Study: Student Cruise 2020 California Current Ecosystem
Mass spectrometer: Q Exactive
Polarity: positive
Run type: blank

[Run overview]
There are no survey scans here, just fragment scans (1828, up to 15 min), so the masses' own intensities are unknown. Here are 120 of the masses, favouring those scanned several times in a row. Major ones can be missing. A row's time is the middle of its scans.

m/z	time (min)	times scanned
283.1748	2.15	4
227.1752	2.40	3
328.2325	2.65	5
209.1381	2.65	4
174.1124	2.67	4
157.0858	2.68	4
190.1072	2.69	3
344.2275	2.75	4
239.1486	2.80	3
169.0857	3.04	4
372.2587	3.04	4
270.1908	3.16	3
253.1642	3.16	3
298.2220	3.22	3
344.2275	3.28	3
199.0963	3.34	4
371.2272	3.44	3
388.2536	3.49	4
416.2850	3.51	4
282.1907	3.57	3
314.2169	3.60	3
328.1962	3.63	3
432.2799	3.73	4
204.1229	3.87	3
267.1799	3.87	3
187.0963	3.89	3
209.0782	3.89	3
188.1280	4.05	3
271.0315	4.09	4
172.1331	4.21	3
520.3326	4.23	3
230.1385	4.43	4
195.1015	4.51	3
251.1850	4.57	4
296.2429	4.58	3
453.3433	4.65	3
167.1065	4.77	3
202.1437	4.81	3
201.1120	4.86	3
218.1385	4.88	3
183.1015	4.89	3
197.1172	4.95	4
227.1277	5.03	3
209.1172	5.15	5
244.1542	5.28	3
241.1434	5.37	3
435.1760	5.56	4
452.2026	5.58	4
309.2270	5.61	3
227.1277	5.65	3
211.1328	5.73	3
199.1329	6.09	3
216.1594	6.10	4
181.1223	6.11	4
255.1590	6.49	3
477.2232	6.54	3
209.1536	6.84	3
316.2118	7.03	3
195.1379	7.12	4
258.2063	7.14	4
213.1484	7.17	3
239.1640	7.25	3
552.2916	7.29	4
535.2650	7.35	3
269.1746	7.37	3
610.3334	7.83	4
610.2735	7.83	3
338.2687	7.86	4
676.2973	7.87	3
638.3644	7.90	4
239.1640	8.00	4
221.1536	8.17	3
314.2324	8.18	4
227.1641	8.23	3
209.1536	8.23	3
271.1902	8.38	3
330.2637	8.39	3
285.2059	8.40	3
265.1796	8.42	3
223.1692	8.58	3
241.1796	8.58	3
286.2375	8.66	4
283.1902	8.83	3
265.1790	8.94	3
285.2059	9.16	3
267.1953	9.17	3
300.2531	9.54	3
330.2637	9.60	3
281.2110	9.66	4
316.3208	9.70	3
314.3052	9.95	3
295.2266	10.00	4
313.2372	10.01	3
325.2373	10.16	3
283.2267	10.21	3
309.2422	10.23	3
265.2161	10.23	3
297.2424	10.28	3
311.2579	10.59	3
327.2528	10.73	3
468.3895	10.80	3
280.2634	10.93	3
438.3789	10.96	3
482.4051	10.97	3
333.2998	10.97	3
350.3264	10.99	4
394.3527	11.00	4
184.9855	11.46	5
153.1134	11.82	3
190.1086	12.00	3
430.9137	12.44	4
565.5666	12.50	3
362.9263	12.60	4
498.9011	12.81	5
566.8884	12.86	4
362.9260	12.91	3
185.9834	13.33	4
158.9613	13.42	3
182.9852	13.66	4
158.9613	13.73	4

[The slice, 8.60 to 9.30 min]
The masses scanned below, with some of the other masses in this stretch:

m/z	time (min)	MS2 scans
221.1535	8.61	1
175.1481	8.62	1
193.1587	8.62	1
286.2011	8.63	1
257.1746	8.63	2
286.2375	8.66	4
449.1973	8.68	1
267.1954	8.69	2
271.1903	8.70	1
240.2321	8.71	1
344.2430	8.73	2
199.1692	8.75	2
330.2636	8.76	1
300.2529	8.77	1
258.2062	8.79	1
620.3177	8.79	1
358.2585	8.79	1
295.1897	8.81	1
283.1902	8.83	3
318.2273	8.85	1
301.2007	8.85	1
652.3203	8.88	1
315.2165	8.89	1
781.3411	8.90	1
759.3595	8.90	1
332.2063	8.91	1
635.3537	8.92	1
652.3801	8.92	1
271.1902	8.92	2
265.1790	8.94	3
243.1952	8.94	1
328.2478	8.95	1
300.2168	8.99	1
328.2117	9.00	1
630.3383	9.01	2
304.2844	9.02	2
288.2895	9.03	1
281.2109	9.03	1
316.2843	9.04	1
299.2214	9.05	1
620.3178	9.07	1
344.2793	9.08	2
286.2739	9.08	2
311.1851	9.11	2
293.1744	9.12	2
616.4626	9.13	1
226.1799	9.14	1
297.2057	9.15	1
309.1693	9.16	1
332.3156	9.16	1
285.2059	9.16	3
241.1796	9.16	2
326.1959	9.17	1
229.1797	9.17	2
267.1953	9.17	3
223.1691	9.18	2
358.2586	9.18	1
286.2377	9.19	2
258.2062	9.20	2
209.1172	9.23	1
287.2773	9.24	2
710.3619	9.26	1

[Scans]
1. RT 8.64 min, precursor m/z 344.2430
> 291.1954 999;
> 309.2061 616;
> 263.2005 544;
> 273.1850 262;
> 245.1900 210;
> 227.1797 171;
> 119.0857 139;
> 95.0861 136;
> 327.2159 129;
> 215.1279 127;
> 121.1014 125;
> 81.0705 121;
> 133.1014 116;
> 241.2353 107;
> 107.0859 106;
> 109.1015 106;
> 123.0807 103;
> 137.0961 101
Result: Ion C18H34NO5+, likely [M+NH4]+ of C18H30O5; structure open.
Fragment ions:
- 81.0705: C6H9+
- 95.0861: C7H11+
- 107.0859: C8H11+
- 109.1015: C8H13+
- 119.0857: C9H11+
- 123.0807: C8H11O+
- 133.1014: C10H13+
- 137.0961: C9H13O+
- 215.1279: C11H19O4+ (C7H15NO lost)
- 227.1797: C17H23+
- 245.1900: C17H25O+
- 263.2005: C17H27O2+
- 273.1850: C18H25O2+
- 291.1954: C18H27O3+ (2 H2O + NH3 lost)
- 309.2061: C18H29O4+ (H2O + NH3 lost)

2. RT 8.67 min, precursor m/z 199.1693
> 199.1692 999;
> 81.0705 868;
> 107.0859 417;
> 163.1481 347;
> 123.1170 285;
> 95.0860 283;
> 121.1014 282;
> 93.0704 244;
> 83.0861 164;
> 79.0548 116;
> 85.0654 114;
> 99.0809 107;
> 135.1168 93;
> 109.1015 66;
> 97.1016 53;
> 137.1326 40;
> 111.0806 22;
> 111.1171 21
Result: The ion is C12H23O2+.
Fragment ions:
- 79.0548: C6H7+
- 81.0705: C6H9+ (C6H14O2 lost)
- 83.0861: C6H11+ (C6H12O2 lost)
- 85.0654: C5H9O+ (C7H14O lost)
- 93.0704: C7H9+
- 95.0860: C7H11+ (C5H12O2 lost)
- 97.1016: C7H13+ (C5H10O2 lost)
- 99.0809: C6H11O+ (C6H12O lost)
- 107.0859: C8H11+
- 109.1015: C8H13+ (C4H10O2 lost)
- 123.1170: C9H15+ (C3H8O2 lost)
- 135.1168: C10H15+
- 137.1326: C10H17+ (C2H6O2 lost)
- 163.1481: C12H19+ (2 H2O lost)
- 199.1692: C12H23O2+ precursor

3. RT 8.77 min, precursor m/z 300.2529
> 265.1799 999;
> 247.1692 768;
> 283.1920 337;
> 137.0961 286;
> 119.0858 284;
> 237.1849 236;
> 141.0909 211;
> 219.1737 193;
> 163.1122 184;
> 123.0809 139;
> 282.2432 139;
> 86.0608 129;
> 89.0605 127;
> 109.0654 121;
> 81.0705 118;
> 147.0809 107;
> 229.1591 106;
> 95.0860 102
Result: Best ion formula, uncertain: C17H34NO3+. Possibly formed in the source.

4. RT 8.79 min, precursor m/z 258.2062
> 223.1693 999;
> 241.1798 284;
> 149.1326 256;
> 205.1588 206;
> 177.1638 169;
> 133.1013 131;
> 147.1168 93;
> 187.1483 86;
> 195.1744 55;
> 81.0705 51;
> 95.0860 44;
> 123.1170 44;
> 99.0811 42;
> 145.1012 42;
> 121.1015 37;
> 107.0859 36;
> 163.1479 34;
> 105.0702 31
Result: Ion C14H28NO3+, likely [M+NH4]+ of C14H24O3; structure open.
Fragment ions:
- 81.0705: C6H9+ (C8H19NO3 lost)
- 95.0860: C7H11+ (C7H17NO3 lost)
- 99.0811: C6H11O+ (C8H17NO2 lost)
- 123.1170: C9H15+ (C5H13NO3 lost)
- 133.1013: C10H13+
- 145.1012: C11H13+
- 147.1168: C11H15+
- 149.1326: C11H17+
- 177.1638: C13H21+
- 187.1483: C14H19+
- 195.1744: C13H23O+ (CH5NO2 lost)
- 205.1588: C14H21O+ (2 H2O + NH3 lost)
- 223.1693: C14H23O2+ (H2O + NH3 lost)
- 241.1798: C14H25O3+ (NH3 lost)

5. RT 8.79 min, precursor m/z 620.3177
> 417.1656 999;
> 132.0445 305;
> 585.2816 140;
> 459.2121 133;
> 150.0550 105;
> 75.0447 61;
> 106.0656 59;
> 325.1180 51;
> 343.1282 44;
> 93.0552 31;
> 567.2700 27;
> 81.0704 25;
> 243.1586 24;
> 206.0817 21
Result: Ion C31H46N3O10+, likely [M+NH4]+ of C31H42N2O10; structure open.
Fragment ions:
- 75.0447: C3H7O2+
- 106.0656: C7H8N+
- 132.0445: C8H6NO+
- 150.0550: C8H8NO2+
- 417.1656: C21H25N2O7+
- 459.2121: C21H33NO10+•
- 585.2816: C31H41N2O9+ (H2O + NH3 lost)

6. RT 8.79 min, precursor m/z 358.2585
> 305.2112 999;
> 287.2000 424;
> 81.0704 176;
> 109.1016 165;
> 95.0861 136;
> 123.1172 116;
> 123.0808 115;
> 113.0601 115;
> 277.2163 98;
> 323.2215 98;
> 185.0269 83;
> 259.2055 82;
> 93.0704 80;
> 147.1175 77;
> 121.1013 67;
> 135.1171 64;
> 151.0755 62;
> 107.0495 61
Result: Ion C19H36NO5+, likely [M+NH4]+ of C19H32O5; structure open.
Fragment ions:
- 81.0704: C6H9+
- 93.0704: C7H9+
- 95.0861: C7H11+
- 107.0495: C7H7O+
- 109.1016: C8H13+
- 113.0601: C6H9O2+
- 123.0808: C8H11O+
- 123.1172: C9H15+
- 135.1171: C10H15+
- 147.1175: C11H15+
- 151.0755: C9H11O2+
- 259.2055: C18H27O+
- 277.2163: C18H29O2+
- 305.2112: C19H29O3+ (2 H2O + NH3 lost)

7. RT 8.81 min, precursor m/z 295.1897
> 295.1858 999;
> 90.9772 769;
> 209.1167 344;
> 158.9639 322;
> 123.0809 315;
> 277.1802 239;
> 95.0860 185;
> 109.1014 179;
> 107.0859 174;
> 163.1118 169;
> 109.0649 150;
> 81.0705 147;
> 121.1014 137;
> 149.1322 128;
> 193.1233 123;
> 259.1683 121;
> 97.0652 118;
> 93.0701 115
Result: Mass differences fit H2O to 277.1802, 2 H2O to 259.1683, C6H10O4 to 149.1322. Small ions: 163.1118 C11H15O+, 123.0809 C8H11O+, 109.1014 C8H13+, 109.0649 C7H9O+, 107.0859 C8H11+, 97.0652 C6H9O+, 95.0860 C7H11+, 93.0701 C7H9+, 81.0705 C6H9+. No confident formula. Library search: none.

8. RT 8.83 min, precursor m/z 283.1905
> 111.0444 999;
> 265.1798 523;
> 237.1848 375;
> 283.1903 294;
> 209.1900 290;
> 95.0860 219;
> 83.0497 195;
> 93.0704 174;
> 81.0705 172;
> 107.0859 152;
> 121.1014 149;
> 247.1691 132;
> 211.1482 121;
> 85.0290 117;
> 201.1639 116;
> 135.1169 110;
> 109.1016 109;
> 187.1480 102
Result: The ion is C16H27O4+.
Fragment ions:
- 81.0705: C6H9+
- 83.0497: C5H7O+
- 85.0290: C4H5O2+ (C12H22O2 lost)
- 93.0704: C7H9+ (C9H18O4 lost)
- 95.0860: C7H11+ (C9H16O4 lost)
- 107.0859: C8H11+ (C8H16O4 lost)
- 109.1016: C8H13+ (C8H14O4 lost)
- 111.0444: C6H7O2+ (C10H20O2 lost)
- 135.1169: C10H15+ (C6H12O4 lost)
- 187.1480: C14H19+
- 201.1639: C15H21+
- 209.1900: C14H25O+ (C2H2O3 lost)
- 211.1482: C16H19+
- 237.1848: C15H25O2+ (CH2O2 lost)
- 247.1691: C16H23O2+ (2 H2O lost)
- 265.1798: C16H25O3+ (H2O lost)
- 283.1903: C16H27O4+ precursor

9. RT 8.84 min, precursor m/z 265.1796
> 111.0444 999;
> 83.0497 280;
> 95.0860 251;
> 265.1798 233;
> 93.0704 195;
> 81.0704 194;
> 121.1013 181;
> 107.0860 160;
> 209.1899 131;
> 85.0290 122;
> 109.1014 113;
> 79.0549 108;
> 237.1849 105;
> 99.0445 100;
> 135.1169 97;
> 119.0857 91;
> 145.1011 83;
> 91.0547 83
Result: The ion is C16H25O3+.
Fragment ions:
- 79.0549: C6H7+ (C10H18O3 lost)
- 81.0704: C6H9+ (C10H16O3 lost)
- 83.0497: C5H7O+ (C11H18O2 lost)
- 85.0290: C4H5O2+ (C12H20O lost)
- 91.0547: C7H7+ (C9H18O3 lost)
- 93.0704: C7H9+ (C9H16O3 lost)
- 95.0860: C7H11+ (C9H14O3 lost)
- 99.0445: C5H7O2+ (C11H18O lost)
- 107.0860: C8H11+ (C8H14O3 lost)
- 109.1014: C8H13+ (C8H12O3 lost)
- 111.0444: C6H7O2+ (C10H18O lost)
- 119.0857: C9H11+ (C7H14O3 lost)
- 135.1169: C10H15+ (C6H10O3 lost)
- 145.1011: C11H13+ (C5H12O3 lost)
- 209.1899: C14H25O+ (C2O2 lost)
- 237.1849: C15H25O2+ (CO lost)
- 265.1798: C16H25O3+ precursor

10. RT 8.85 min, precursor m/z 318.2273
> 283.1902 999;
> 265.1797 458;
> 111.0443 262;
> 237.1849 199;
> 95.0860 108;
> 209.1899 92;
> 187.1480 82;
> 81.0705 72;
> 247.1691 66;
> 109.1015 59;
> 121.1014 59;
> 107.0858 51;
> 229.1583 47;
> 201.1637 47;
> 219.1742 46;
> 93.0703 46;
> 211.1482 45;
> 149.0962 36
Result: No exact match. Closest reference: 4-Oxododecanedioic acid, O=C(O)CCCCCCCC(=O)CCC(=O)O ([M+NH4]+ 262.1649), shifted by +56.0626 (+C4H8). Formula C16H28O5, [M+NH4]+. The scaffold is a hypothesis.
Fragment ions:
- 93.0703: C7H9+
- 95.0860: C7H11+
- 107.0858: C8H11+
- 109.1015: C8H13+
- 111.0443: C6H7O2+
- 149.0962: C10H13O+
- 201.1637: C15H21+
- 209.1899: C14H25O+ (C2H7NO4 lost)
- 219.1742: C15H23O+
- 229.1583: C16H21O+
- 237.1849: C15H25O2+
- 247.1691: C16H23O2+
- 265.1797: C16H25O3+ (2 H2O + NH3 lost)
- 283.1902: C16H27O4+ (H2O + NH3 lost)

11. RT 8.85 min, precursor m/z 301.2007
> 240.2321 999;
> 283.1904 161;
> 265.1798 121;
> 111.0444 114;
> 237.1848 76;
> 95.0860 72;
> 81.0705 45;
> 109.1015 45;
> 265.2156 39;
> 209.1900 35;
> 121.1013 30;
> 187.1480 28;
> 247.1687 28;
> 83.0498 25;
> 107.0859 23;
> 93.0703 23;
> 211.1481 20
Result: Appears at about the same time as scan 10, and the two masses fit one molecule, C16H28O5, as [M+NH4]+ there and [M+H]+ here. So this ion is probably C16H29O5+.

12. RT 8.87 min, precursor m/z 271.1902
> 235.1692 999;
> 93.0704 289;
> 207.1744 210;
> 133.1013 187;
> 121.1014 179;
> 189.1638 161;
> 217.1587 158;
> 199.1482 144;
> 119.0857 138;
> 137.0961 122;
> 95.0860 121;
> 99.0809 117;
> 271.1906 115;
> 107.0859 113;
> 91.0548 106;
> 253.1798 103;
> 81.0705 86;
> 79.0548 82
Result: The ion is C15H27O4+.
Fragment ions:
- 79.0548: C6H7+ (C9H20O4 lost)
- 81.0705: C6H9+ (C9H18O4 lost)
- 91.0548: C7H7+
- 93.0704: C7H9+ (C8H18O4 lost)
- 95.0860: C7H11+ (C8H16O4 lost)
- 99.0809: C6H11O+ (C9H16O3 lost)
- 107.0859: C8H11+ (C7H16O4 lost)
- 119.0857: C9H11+
- 133.1013: C10H13+
- 137.0961: C9H13O+ (C6H14O3 lost)
- 189.1638: C14H21+
- 199.1482: C15H19+
- 207.1744: C14H23O+ (CH2O2 + H2O lost)
- 217.1587: C15H21O+ (3 H2O lost)
- 235.1692: C15H23O2+ (2 H2O lost)
- 253.1798: C15H25O3+ (H2O lost)
- 271.1906: C15H27O4+ precursor

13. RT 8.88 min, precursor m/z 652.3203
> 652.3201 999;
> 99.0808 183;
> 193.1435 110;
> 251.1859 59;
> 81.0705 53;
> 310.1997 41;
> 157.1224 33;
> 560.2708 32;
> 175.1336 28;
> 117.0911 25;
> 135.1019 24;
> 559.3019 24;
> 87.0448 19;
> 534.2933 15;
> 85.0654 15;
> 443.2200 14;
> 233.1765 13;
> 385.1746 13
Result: Small ions: 157.1224 C9H17O2+, 135.1019 C6H15O3+, 117.0911 C6H13O2+, 99.0808 C6H11O+, 85.0654 C5H9O+, 81.0705 C6H9+. No confident formula. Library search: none.

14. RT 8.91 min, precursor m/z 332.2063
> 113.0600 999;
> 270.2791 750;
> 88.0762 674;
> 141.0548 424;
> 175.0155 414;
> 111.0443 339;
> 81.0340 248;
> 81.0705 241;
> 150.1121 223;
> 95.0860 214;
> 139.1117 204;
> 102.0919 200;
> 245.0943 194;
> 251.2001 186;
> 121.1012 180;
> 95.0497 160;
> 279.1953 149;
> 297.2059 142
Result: Best ion formula, uncertain: C16H30NO6+. The call may need more than this one scan.
Fragment ions:
- 81.0340: C5H5O+
- 81.0705: C6H9+
- 88.0762: C4H10NO+
- 95.0497: C6H7O+
- 95.0860: C7H11+
- 102.0919: C5H12NO+
- 111.0443: C6H7O2+
- 113.0600: C6H9O2+
- 139.1117: C9H15O+ (C7H15NO5 lost)
- 141.0548: C7H9O3+ (C9H21NO3 lost)
- 150.1121: C6H16NO3+ (C10H14O3 lost)

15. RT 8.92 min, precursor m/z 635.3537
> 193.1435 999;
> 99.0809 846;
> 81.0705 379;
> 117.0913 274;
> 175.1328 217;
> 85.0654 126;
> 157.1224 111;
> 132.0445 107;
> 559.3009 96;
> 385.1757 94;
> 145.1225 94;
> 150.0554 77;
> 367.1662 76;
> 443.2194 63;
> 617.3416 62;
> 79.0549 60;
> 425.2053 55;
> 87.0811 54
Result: Ion C33H51N2O10+, likely [M+H]+ of C33H50N2O10; structure open.
Fragment ions:
- 79.0549: C6H7+
- 81.0705: C6H9+
- 85.0654: C5H9O+
- 87.0811: C5H11O+
- 99.0809: C6H11O+
- 117.0913: C6H13O2+
- 132.0445: C8H6NO+
- 145.1225: C8H17O2+
- 150.0554: C8H8NO2+
- 157.1224: C9H17O2+
- 175.1328: C9H19O3+
- 193.1435: C9H21O4+
- 385.1757: C21H25N2O5+
- 443.2194: C24H31N2O6+ (C9H20O4 lost)

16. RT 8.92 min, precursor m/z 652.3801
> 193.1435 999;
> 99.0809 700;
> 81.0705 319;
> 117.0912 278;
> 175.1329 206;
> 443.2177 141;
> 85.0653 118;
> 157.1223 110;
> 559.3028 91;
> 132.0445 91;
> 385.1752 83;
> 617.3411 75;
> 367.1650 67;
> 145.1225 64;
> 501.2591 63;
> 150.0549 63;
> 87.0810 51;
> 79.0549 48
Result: Elutes with scan 15, and the two masses fit one molecule, C33H50N2O10, as [M+H]+ there and [M+NH4]+ here. The ion is then C33H54N3O10+.
Fragment ions:
- 79.0549: C6H7+
- 81.0705: C6H9+
- 85.0653: C5H9O+
- 87.0810: C5H11O+
- 99.0809: C6H11O+
- 117.0912: C6H13O2+
- 132.0445: C8H6NO+
- 145.1225: C8H17O2+
- 150.0549: C8H8NO2+
- 157.1223: C9H17O2+
- 175.1329: C9H19O3+
- 193.1435: C9H21O4+
- 559.3028: C30H43N2O8+

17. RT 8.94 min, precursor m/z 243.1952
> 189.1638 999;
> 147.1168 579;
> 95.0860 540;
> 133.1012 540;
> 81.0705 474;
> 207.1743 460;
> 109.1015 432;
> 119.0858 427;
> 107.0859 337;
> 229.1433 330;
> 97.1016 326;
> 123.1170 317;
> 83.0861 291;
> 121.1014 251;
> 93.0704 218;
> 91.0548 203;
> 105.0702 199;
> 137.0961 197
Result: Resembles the [M+H]+ spectrum of 12-Hydroxy lauric acid (O=C(O)CCCCCCCCCCCO, m/z 217.1798); the precursor differs by +C2H2. Ion C14H27O3+, neutral C14H26O3. Likely change: C2H2 more (two carbons and a double bond). The link is tentative.
Fragment ions:
- 81.0705: C6H9+ (C8H18O3 lost)
- 83.0861: C6H11+ (C8H16O3 lost)
- 93.0704: C7H9+
- 95.0860: C7H11+ (C7H16O3 lost)
- 97.1016: C7H13+ (C7H14O3 lost)
- 105.0702: C8H9+
- 107.0859: C8H11+
- 109.1015: C8H13+ (C6H14O3 lost)
- 119.0858: C9H11+
- 123.1170: C9H15+ (C5H12O3 lost)
- 133.1012: C10H13+
- 147.1168: C11H15+
- 189.1638: C14H21+ (3 H2O lost)
- 207.1743: C14H23O+ (2 H2O lost)

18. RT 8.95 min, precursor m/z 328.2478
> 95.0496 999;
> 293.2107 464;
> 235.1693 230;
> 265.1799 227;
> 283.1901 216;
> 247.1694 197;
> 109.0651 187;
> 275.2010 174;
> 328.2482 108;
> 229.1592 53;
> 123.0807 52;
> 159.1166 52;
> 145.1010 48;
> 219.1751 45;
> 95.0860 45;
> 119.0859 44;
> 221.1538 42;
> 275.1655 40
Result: Ion C18H34NO4+, likely [M+NH4]+ of C18H30O4; structure open.
Fragment ions:
- 95.0496: C6H7O+
- 95.0860: C7H11+
- 109.0651: C7H9O+
- 119.0859: C9H11+
- 123.0807: C8H11O+
- 145.1010: C11H13+
- 159.1166: C12H15+
- 219.1751: C15H23O+
- 229.1592: C16H21O+
- 235.1693: C15H23O2+
- 247.1694: C16H23O2+
- 265.1799: C16H25O3+
- 275.2010: C18H27O2+ (2 H2O + NH3 lost)
- 328.2482: C18H34NO4+ precursor

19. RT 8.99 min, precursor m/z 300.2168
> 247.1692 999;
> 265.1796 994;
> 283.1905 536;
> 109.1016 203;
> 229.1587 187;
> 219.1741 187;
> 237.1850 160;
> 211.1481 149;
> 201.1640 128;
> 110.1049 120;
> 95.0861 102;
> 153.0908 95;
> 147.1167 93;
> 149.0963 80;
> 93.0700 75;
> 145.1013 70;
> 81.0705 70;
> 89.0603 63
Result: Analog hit: Isolactarorufin | CC1(C)CC2C(C1)C(C)(O)C13CC1(COC3=O)C2O | [M+NH4]+ | delta +16.0313 | +CH4. So [M+NH4]+ of C16H26O4. Treat the relationship as a lead only.
Fragment ions:
- 81.0705: C6H9+
- 93.0700: C7H9+
- 95.0861: C7H11+
- 109.1016: C8H13+ (C8H17NO4 lost)
- 145.1013: C11H13+
- 147.1167: C11H15+
- 149.0963: C10H13O+
- 201.1640: C15H21+
- 219.1741: C15H23O+
- 229.1587: C16H21O+
- 237.1850: C15H25O2+ (CH5NO2 lost)
- 247.1692: C16H23O2+ (2 H2O + NH3 lost)
- 265.1796: C16H25O3+ (H2O + NH3 lost)
- 283.1905: C16H27O4+ (NH3 lost)

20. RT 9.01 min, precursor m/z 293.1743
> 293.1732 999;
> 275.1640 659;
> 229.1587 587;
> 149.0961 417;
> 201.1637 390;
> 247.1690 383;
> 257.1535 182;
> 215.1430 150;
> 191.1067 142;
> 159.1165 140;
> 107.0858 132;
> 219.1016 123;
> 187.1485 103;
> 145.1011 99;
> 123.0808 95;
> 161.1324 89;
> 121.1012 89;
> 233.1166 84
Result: Level 3: related to the [M+H]+ ion of parthenolide, C=C1C(=O)OC2C1CCC(C)=CCCC1(C)OC21, with +C2H4O (+44.0262 Da). So [M+H]+ of C17H24O4. The scaffold is a hypothesis.
Fragment ions:
- 107.0858: C8H11+ (C9H14O4 lost)
- 123.0808: C8H11O+ (C9H14O3 lost)
- 145.1011: C11H13+ (C6H12O4 lost)
- 149.0961: C10H13O+ (C7H12O3 lost)
- 159.1165: C12H15+ (C5H10O4 lost)
- 161.1324: C12H17+ (C5H8O4 lost)
- 187.1485: C14H19+ (C3H6O4 lost)
- 191.1067: C12H15O2+ (C5H10O2 lost)
- 215.1430: C15H19O+ (C2H6O3 lost)
- 219.1016: C13H15O3+ (C4H10O lost)
- 229.1587: C16H21O+ (CH2O2 + H2O lost)
- 247.1690: C16H23O2+ (CH2O2 lost)
- 257.1535: C17H21O2+ (2 H2O lost)
- 275.1640: C17H23O3+ (H2O lost)
- 293.1732: C17H25O4+ precursor

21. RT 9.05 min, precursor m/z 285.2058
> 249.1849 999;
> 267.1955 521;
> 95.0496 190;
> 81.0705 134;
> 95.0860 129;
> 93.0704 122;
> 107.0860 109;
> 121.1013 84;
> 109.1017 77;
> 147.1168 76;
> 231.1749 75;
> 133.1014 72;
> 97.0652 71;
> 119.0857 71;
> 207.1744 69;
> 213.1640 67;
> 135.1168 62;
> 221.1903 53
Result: The ion is C16H29O4+.
Fragment ions:
- 81.0705: C6H9+
- 93.0704: C7H9+ (C9H20O4 lost)
- 95.0496: C6H7O+ (C10H22O3 lost)
- 95.0860: C7H11+ (C9H18O4 lost)
- 97.0652: C6H9O+ (C10H20O3 lost)
- 107.0860: C8H11+ (C8H18O4 lost)
- 109.1017: C8H13+ (C8H16O4 lost)
- 119.0857: C9H11+
- 133.1014: C10H13+
- 135.1168: C10H15+ (C6H14O4 lost)
- 147.1168: C11H15+
- 207.1744: C14H23O+ (C2H6O3 lost)
- 213.1640: C16H21+
- 221.1903: C15H25O+ (CH2O2 + H2O lost)
- 231.1749: C16H23O+ (3 H2O lost)
- 249.1849: C16H25O2+ (2 H2O lost)
- 267.1955: C16H27O3+ (H2O lost)

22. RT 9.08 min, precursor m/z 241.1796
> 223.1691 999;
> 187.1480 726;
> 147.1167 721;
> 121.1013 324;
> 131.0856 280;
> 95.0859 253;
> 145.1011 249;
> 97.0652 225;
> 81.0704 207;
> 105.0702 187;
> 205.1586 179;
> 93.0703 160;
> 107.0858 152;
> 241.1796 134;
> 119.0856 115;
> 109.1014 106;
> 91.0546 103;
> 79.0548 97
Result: The ion is C14H25O3+.
Fragment ions:
- 79.0548: C6H7+ (C8H18O3 lost)
- 81.0704: C6H9+ (C8H16O3 lost)
- 91.0546: C7H7+
- 93.0703: C7H9+ (C7H16O3 lost)
- 95.0859: C7H11+ (C7H14O3 lost)
- 97.0652: C6H9O+ (C8H16O2 lost)
- 105.0702: C8H9+
- 107.0858: C8H11+ (C6H14O3 lost)
- 109.1014: C8H13+ (C6H12O3 lost)
- 119.0856: C9H11+
- 131.0856: C10H11+
- 145.1011: C11H13+
- 147.1167: C11H15+
- 187.1480: C14H19+ (3 H2O lost)
- 205.1586: C14H21O+ (2 H2O lost)
- 223.1691: C14H23O2+ (H2O lost)
- 241.1796: C14H25O3+ precursor

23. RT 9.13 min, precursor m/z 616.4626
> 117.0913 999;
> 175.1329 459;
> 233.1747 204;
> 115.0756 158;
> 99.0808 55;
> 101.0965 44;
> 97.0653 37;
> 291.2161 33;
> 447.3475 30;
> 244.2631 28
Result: [M+NH4]+ of C30H62O11: PPG (10), CC(O)COC(C)COC(C)COC(C)COC(C)COC(C)COC(C)COC(C)COC(C)COC(C)CO, or an isomer much like it.
Fragment ions:
- 99.0808: C6H11O+
- 101.0965: C6H13O+
- 115.0756: C6H11O2+
- 117.0913: C6H13O2+
- 175.1329: C9H19O3+
- 233.1747: C12H25O4+
Structure candidates for C30H62O11 [M+NH4]+, most likely first:
- 0.48 PPG (10), CC(O)COC(C)COC(C)COC(C)COC(C)COC(C)COC(C)COC(C)COC(C)COC(C)CO
- 0.10 CC(O)COC(C)COC(C)COC(C)COC(C)COCC(C)OCC(C)OCC(C)OCC(C)OCC(C)O
- 0.42 other

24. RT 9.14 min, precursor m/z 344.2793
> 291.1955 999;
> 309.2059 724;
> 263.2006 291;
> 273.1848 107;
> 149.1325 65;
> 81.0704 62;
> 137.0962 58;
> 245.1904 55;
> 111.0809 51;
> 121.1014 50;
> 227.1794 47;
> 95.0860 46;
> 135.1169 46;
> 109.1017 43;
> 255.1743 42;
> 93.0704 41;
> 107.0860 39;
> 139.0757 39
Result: Small ions: 137.0962 C9H13O+, 111.0809 C7H11O+, 81.0704 C6H9+. No confident formula. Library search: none.

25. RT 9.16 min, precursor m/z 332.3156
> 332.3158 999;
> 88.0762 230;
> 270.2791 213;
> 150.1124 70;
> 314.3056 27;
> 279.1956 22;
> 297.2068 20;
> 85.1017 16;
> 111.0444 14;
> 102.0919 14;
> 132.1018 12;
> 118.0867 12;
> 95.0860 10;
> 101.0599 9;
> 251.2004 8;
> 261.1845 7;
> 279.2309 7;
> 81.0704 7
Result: The ion is C19H42NO3+.
Fragment ions:
- 85.1017: C6H13+
- 88.0762: C4H10NO+
- 95.0860: C7H11+
- 102.0919: C5H12NO+
- 118.0867: C5H12NO2+
- 132.1018: C6H14NO2+
- 150.1124: C6H16NO3+ (C13H26 lost)
- 270.2791: C17H36NO+ (C2H6O2 lost)
- 314.3056: C19H40NO2+ (H2O lost)
- 332.3158: C19H42NO3+ precursor

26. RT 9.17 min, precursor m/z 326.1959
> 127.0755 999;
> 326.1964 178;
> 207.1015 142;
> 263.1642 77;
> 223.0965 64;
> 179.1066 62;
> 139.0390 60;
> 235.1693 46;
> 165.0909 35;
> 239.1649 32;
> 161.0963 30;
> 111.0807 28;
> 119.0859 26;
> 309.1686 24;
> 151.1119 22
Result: The ion is C17H28NO5+.
Fragment ions:
- 127.0755: C7H11O2+ (C10H17NO3 lost)
- 139.0390: C7H7O3+ (C10H21NO2 lost)
- 179.1066: C11H15O2+ (C6H13NO3 lost)
- 207.1015: C12H15O3+ (C5H13NO2 lost)
- 223.0965: C12H15O4+ (C5H13NO lost)
- 235.1693: C15H23O2+ (C2H5NO3 lost)
- 263.1642: C16H23O3+ (CH5NO2 lost)
- 326.1964: C17H28NO5+ precursor

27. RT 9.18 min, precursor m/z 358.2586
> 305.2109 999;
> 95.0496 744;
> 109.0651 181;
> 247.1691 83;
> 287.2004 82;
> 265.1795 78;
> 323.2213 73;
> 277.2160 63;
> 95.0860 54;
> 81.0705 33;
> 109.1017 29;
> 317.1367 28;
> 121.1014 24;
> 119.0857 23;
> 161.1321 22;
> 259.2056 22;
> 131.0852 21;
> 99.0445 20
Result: Ion C19H36NO5+, likely [M+NH4]+ of C19H32O5; structure open.

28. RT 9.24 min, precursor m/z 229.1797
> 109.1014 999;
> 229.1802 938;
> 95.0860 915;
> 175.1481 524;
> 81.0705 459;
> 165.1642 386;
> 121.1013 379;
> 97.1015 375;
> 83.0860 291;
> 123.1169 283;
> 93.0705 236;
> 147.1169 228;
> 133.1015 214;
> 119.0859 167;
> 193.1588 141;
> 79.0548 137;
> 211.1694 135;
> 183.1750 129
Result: Level 3: related to the [M+H-H2O]+ ion of Brassylic acid, O=C(O)CCCCCCCCCCCC(=O)O, with +H2 (+2.0157 Da). Ion formula C13H25O3+. Suggests two more hydrogens (a reduced form). The scaffold is a hypothesis.
Fragment ions:
- 79.0548: C6H7+
- 81.0705: C6H9+ (C7H16O3 lost)
- 83.0860: C6H11+ (C7H14O3 lost)
- 93.0705: C7H9+
- 95.0860: C7H11+ (C6H14O3 lost)
- 97.1015: C7H13+ (C6H12O3 lost)
- 109.1014: C8H13+ (C5H12O3 lost)
- 119.0859: C9H11+
- 123.1169: C9H15+ (C4H10O3 lost)
- 133.1015: C10H13+
- 147.1169: C11H15+
- 165.1642: C12H21+ (CH2O2 + H2O lost)
- 175.1481: C13H19+ (3 H2O lost)
- 183.1750: C12H23O+ (CH2O2 lost)
- 193.1588: C13H21O+ (2 H2O lost)
- 211.1694: C13H23O2+ (H2O lost)
- 229.1802: C13H25O3+ precursor

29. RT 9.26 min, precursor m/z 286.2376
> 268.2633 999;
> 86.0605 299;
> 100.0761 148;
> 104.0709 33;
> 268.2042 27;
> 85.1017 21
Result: Best ion formula, uncertain: C16H32NO3+. Much of the strong signal is not assigned to this ion.

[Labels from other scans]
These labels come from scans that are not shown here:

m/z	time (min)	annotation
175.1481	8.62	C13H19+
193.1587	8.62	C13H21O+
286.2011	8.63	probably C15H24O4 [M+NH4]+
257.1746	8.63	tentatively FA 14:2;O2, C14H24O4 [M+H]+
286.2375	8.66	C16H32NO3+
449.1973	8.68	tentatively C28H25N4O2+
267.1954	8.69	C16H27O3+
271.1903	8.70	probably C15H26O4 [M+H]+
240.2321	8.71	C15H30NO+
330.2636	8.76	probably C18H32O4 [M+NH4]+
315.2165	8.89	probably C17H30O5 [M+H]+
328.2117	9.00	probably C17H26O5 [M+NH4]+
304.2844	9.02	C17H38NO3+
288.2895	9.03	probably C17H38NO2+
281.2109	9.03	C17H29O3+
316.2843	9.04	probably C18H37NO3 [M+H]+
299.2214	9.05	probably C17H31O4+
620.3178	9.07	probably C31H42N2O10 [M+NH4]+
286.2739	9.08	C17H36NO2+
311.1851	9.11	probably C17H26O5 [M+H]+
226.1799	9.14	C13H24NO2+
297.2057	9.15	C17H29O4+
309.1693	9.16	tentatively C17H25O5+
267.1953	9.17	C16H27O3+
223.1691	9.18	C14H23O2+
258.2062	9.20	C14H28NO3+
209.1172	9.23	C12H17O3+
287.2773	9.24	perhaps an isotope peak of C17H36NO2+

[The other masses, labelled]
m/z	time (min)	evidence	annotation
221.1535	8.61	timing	probably [M+H-2H2O]+ of the molecule that gives 257.1746 (tentatively FA 14:2;O2)
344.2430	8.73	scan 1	probably C18H30O5 [M+NH4]+
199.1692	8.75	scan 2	C12H23O2+
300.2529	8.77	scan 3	tentatively C17H34NO3+
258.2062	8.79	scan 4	probably C14H24O3 [M+NH4]+
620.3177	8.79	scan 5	probably C31H42N2O10 [M+NH4]+
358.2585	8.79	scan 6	probably C19H32O5 [M+NH4]+
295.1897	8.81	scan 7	unassigned
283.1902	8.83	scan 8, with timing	probably [M+H-H2O]+ of the molecule that gives 301.2007 (C16H28O5)
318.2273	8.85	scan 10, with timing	probably [M+NH4]+ of the molecule that gives 301.2007 (C16H28O5)
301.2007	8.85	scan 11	probably C16H28O5 [M+H]+ (the spectrum may be mixed)
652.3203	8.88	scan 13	unassigned
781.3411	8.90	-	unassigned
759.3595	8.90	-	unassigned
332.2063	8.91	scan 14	tentatively C16H30NO6+
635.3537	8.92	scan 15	probably C33H50N2O10 [M+H]+
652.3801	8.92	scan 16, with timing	probably [M+NH4]+ of the molecule that gives 635.3537 (C33H50N2O10)
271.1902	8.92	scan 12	C15H27O4+
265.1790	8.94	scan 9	C16H25O3+
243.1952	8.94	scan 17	probably C14H26O3 [M+H]+
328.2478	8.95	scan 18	probably C18H30O4 [M+NH4]+
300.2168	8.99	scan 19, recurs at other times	probably C16H26O4 [M+NH4]+ (perhaps background, or a peak's tail)
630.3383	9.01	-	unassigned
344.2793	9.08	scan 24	unassigned
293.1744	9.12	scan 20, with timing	probably [M+H-H2O]+ of the molecule that gives 311.1851 (C17H26O5)
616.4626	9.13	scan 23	PPG (10) or an isomer, C30H62O11 [M+NH4]+, usually a lab contaminant
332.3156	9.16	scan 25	C19H42NO3+
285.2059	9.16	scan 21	C16H29O4+
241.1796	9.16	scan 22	C14H25O3+
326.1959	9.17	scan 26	C17H28NO5+
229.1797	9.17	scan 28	C13H25O3+
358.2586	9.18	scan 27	probably C19H32O5 [M+NH4]+
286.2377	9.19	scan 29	tentatively C16H32NO3+ (the spectrum may be mixed)
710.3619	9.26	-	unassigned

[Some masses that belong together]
- At 8.63 min, 2 masses probably come from one molecule, tentatively FA 14:2;O2 (C14H24O4): 257.1746 [M+H]+ and 221.1535 [M+H-2H2O]+.
- At 8.85 min, 3 masses probably come from one molecule, C16H28O5: 301.2007 [M+H]+, 318.2273 [M+NH4]+ and 283.1902 [M+H-H2O]+.
- At 8.92 min, 2 masses probably come from one molecule, C33H50N2O10: 635.3537 [M+H]+ and 652.3801 [M+NH4]+.
- At 9.11 min, 2 masses probably come from one molecule, C17H26O5: 311.1851 [M+H]+ and 293.1744 [M+H-H2O]+.